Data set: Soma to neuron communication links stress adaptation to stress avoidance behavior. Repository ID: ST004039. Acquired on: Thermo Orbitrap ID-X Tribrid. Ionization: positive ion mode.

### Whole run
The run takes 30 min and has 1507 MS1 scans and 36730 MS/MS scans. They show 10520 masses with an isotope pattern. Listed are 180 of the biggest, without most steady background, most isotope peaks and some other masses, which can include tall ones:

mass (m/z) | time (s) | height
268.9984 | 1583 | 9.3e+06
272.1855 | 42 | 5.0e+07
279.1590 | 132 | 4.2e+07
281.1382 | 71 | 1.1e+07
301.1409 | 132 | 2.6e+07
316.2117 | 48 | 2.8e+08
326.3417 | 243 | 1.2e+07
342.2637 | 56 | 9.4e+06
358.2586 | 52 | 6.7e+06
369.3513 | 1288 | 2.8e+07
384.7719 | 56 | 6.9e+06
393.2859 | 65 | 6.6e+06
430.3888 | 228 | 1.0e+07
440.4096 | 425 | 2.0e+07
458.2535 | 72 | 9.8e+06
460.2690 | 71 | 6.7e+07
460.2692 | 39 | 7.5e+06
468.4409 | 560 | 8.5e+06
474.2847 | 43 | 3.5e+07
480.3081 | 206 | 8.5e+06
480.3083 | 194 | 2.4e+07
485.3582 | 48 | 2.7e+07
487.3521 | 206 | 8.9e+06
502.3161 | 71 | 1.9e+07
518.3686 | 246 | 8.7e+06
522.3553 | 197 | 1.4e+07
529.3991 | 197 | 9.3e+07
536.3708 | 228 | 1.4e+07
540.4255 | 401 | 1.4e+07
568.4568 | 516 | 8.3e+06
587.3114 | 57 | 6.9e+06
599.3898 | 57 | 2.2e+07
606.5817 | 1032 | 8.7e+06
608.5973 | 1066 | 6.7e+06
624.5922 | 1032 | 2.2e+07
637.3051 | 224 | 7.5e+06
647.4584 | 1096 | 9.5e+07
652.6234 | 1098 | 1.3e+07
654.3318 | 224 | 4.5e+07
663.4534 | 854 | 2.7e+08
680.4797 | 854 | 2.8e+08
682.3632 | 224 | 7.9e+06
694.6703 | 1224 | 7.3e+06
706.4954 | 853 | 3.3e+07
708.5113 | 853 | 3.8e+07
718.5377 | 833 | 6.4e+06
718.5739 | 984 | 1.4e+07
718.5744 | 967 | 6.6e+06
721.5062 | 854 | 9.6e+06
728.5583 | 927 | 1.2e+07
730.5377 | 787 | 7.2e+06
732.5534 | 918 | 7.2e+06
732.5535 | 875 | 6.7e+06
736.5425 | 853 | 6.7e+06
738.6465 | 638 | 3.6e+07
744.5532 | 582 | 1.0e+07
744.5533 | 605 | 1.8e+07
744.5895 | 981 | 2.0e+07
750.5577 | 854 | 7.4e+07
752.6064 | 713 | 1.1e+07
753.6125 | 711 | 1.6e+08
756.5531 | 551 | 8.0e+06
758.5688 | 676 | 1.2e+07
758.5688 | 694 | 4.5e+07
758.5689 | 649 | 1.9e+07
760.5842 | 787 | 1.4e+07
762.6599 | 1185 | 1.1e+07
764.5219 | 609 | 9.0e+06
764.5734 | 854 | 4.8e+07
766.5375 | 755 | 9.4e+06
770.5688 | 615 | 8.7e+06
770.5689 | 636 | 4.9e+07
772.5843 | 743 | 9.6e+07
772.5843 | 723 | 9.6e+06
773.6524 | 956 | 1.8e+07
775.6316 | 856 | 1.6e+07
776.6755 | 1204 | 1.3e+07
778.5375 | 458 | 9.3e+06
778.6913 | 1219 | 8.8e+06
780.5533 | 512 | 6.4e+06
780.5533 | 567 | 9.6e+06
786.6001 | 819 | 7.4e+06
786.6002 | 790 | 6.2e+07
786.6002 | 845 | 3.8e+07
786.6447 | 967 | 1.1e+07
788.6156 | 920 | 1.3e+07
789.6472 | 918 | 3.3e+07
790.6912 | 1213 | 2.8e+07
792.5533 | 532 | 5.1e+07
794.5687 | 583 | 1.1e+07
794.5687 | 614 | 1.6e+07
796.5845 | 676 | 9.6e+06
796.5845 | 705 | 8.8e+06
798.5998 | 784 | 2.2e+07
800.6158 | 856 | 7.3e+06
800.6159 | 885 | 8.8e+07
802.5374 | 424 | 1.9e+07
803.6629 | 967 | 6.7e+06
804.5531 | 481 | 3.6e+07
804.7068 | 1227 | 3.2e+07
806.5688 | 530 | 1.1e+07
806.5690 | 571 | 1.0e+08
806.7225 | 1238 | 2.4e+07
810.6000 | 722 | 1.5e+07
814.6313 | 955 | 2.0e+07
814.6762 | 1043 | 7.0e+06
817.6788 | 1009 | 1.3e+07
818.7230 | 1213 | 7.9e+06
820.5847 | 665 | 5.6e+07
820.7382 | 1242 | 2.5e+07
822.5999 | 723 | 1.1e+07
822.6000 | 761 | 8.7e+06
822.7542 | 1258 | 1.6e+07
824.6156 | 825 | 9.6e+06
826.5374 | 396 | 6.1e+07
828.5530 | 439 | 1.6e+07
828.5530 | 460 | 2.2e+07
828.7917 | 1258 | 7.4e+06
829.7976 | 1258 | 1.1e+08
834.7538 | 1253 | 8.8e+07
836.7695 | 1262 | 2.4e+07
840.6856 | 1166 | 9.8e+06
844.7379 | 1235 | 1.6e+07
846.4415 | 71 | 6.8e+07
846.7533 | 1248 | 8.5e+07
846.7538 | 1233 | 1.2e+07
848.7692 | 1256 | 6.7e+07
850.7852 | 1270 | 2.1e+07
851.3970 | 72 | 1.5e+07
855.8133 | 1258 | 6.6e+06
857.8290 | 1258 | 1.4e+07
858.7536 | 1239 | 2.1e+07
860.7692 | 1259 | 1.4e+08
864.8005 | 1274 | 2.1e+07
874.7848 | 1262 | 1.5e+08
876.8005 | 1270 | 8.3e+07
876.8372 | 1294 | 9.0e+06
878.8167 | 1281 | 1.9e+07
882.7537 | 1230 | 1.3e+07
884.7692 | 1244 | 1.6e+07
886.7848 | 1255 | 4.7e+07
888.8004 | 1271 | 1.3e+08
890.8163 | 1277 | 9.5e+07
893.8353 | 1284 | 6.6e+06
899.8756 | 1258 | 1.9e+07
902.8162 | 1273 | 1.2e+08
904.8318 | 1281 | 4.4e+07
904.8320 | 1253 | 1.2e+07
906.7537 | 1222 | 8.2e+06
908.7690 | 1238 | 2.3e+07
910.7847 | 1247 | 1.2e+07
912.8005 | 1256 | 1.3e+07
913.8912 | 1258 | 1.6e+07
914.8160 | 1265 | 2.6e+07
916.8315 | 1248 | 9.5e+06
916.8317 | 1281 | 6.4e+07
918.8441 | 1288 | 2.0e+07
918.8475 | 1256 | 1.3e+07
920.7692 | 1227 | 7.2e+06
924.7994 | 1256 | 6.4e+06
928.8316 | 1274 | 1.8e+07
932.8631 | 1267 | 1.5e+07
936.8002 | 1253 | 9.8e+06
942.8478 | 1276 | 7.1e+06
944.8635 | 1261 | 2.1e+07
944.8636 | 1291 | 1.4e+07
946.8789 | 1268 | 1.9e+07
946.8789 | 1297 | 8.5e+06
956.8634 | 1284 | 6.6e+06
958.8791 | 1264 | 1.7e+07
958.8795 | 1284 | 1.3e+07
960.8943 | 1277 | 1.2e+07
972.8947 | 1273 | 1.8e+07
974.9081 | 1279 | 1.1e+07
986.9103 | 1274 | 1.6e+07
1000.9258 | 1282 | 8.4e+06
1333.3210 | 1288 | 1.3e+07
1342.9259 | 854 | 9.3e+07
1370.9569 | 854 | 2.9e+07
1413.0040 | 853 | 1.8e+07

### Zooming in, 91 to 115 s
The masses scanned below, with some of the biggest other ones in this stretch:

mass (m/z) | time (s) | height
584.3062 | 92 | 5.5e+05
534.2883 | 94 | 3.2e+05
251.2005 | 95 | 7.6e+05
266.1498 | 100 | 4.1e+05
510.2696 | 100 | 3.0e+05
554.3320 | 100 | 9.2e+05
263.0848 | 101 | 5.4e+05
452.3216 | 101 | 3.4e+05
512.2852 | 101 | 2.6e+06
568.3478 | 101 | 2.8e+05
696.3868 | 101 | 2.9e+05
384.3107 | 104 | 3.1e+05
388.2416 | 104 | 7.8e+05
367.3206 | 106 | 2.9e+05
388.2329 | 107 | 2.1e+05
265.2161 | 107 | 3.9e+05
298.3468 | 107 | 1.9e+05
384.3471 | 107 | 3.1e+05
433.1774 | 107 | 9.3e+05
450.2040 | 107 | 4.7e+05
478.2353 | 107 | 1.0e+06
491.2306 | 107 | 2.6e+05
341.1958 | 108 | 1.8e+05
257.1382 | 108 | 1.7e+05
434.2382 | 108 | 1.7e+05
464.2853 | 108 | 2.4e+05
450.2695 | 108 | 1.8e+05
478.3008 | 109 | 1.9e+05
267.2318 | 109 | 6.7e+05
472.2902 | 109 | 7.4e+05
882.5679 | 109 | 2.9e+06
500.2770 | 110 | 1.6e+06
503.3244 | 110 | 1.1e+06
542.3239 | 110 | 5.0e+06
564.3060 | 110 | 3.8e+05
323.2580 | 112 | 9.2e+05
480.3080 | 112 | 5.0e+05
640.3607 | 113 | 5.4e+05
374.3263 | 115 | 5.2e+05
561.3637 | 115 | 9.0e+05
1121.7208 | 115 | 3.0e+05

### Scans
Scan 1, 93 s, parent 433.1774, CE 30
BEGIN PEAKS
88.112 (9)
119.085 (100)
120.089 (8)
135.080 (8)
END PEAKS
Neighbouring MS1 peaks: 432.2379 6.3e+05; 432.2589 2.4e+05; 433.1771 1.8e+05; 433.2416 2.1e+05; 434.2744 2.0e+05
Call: Low-mass fragments fit 135.080 C9H11O+, 119.085 C9H11+, 88.112 C5H14N+. No formula scored well. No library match. The spectrum may be mixed.

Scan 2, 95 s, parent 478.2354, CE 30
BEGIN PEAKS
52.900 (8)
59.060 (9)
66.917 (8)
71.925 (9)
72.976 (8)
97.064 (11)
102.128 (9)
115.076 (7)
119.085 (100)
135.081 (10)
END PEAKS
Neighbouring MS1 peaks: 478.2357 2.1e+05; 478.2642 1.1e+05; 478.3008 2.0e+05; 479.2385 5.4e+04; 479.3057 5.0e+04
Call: Low-mass fragments fit 119.085 C9H11+, 102.128 C6H16N+, 97.064 C6H9O+, 59.060 C2H7N2+. Formula candidates: C26H37ClNO5+, score 0.18. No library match. The spectrum may be mixed.

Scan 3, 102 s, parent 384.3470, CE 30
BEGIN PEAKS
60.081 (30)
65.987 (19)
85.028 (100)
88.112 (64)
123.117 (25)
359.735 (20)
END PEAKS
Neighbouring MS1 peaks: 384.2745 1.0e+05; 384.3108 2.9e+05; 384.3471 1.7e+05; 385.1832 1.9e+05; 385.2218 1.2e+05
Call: Best ion formula, uncertain: C23H46NO3+. Estimated probability 0.82. The spectrum may be mixed.
Peaks: 123.117 = C9H15+; 88.112 = C5H14N+; 85.028 = C4H5O2+; 60.081 = C3H10N+

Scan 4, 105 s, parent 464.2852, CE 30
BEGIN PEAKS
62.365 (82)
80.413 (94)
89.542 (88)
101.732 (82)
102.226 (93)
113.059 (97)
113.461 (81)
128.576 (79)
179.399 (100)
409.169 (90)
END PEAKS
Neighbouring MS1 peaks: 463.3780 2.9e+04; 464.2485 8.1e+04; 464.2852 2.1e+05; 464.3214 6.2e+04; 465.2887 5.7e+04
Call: Best ion formula, uncertain: C22H42NO9+. Another ion of the same compound would help confirm this. Some main peaks are unassigned, so the spectrum may be mixed. The spectrum may be mixed.

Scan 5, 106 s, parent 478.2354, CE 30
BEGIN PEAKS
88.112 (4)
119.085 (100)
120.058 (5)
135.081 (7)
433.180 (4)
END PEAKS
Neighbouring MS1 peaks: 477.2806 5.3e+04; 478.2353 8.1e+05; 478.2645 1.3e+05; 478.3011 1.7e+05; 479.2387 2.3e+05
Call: Low-mass fragments fit 135.081 C9H11O+, 119.085 C9H11+. No formula scored well. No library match.

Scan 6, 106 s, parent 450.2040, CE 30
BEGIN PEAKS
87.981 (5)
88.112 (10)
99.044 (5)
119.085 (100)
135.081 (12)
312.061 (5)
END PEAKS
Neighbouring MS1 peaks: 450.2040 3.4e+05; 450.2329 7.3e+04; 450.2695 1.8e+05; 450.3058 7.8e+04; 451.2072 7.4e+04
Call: Low-mass fragments fit 119.085 C9H11+, 99.044 C5H7O2+, 88.112 C5H14N+. Formula candidates: C23H33NO6P+, score 0.40; C24H33ClNO5+, score 0.18. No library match. The spectrum may be mixed.

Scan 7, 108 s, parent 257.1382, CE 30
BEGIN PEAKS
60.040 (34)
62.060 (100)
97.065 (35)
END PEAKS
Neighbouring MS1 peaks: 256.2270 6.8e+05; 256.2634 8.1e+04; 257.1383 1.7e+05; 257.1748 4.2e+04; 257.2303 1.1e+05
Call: Best ion formula, uncertain: C13H21O5+. Another ion of the same compound would help confirm this. The spectrum may be mixed.

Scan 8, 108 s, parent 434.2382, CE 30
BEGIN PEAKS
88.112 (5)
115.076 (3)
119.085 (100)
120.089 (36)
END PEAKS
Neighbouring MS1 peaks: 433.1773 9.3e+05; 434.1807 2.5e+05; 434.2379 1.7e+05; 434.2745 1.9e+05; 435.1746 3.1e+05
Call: Low-mass fragments fit 119.085 C9H11+, 88.112 C5H14N+. No formula scored well. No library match. The spectrum may be mixed.

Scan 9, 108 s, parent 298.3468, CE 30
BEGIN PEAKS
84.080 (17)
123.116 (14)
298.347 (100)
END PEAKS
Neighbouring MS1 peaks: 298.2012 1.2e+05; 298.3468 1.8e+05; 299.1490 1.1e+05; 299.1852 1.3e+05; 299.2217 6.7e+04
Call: Best ion formula, uncertain: C20H44N+. A better scan would help confirm this. The spectrum may be mixed.

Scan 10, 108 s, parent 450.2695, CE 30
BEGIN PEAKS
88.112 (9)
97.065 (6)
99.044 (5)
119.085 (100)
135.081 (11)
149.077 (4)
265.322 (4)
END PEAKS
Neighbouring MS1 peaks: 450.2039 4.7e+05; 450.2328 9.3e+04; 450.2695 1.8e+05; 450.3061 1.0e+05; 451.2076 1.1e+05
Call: Low-mass fragments fit 119.085 C9H11+, 97.065 C6H9O+, 88.112 C5H14N+. No formula scored well. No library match. The spectrum may be mixed.

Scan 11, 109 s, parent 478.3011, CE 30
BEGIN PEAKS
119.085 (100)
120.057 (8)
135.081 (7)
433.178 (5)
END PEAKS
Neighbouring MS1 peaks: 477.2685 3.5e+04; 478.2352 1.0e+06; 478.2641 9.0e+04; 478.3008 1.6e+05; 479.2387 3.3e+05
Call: Low-mass fragments fit 135.081 C9H11O+, 119.085 C9H11+. No formula scored well. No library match. The spectrum may be mixed.

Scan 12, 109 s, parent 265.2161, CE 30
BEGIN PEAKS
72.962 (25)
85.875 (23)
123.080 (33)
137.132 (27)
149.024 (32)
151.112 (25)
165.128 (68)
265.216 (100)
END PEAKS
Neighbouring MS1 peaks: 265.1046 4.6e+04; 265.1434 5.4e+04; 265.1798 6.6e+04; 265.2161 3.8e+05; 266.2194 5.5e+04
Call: Best ion formula, uncertain: C17H29O2+. Estimated probability 0.74.
Peaks: 265.216 = C17H29O2+ precursor; 165.128 = C11H17O+; 151.112 = C10H15O+; 137.132 = C10H17+; 123.080 = C8H11O+

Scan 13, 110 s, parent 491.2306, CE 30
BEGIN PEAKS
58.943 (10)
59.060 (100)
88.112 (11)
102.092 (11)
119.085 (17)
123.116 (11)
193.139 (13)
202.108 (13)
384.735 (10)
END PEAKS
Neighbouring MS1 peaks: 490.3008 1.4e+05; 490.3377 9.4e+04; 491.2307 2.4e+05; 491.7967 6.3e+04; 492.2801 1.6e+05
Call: Low-mass fragments fit 123.116 C9H15+, 119.085 C9H11+, 88.112 C5H14N+, 59.060 C2H7N2+. No formula scored well. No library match.

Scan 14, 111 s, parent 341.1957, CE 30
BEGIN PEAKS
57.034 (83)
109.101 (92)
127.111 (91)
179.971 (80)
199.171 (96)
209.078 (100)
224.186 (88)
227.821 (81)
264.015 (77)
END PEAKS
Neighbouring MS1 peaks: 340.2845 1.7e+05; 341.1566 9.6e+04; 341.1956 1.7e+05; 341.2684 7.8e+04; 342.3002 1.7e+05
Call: Best ion formula, uncertain: C18H29O6+. A better scan would help confirm this. The spectrum may be mixed.

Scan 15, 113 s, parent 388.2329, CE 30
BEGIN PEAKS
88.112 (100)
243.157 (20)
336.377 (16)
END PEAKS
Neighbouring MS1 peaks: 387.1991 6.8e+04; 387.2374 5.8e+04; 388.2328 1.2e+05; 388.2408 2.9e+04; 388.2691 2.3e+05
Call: Best ion formula, uncertain: C19H34NO7+. Another ion of the same compound would help confirm this. Estimated probability 0.77. The spectrum may be mixed.
Peaks: 88.112 = C5H14N+

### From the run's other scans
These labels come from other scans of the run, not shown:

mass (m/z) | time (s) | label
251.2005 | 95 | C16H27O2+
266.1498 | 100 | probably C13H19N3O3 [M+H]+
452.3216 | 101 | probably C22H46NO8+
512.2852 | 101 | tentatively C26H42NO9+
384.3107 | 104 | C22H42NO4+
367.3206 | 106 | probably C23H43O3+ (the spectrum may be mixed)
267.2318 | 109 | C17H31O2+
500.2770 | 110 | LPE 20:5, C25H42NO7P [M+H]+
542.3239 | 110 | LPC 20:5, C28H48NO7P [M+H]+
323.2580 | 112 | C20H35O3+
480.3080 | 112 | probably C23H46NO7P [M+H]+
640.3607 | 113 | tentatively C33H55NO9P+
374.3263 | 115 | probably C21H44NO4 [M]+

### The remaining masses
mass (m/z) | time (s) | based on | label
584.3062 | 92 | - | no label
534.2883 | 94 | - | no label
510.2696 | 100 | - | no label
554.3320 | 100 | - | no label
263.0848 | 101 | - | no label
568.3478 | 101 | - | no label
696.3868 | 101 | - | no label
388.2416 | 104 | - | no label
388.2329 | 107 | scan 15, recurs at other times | tentatively C19H34NO7+ (the spectrum may be mixed) (perhaps background, or a peak's tail)
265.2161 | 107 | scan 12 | tentatively C17H29O2+
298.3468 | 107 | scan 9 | tentatively C20H44N+ (the spectrum may be mixed)
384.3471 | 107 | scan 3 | tentatively C23H46NO3+ (the spectrum may be mixed)
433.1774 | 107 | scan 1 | no label
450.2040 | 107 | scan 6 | no label
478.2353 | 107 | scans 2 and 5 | no label
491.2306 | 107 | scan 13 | no label
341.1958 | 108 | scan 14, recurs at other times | tentatively C18H29O6+ (the spectrum may be mixed) (perhaps background, or a peak's tail)
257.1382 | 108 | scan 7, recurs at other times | tentatively C13H21O5+ (the spectrum may be mixed) (perhaps background, or a peak's tail)
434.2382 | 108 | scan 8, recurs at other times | no label (perhaps background, or a peak's tail)
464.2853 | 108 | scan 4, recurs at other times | tentatively C22H42NO9+ (the spectrum may be mixed) (perhaps background, or a peak's tail)
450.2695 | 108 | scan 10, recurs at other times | no label (perhaps background, or a peak's tail)
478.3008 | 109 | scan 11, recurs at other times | no label (perhaps background, or a peak's tail)
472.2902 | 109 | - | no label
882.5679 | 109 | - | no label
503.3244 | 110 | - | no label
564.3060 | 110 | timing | probably [M+Na]+ of the molecule that gives 542.3239 (LPC 20:5)
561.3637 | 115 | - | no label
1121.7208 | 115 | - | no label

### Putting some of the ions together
- At 110 s, 2 masses probably come from one molecule, LPC 20:5 (C28H48NO7P): 542.3239 [M+H]+ and 564.3060 [M+Na]+.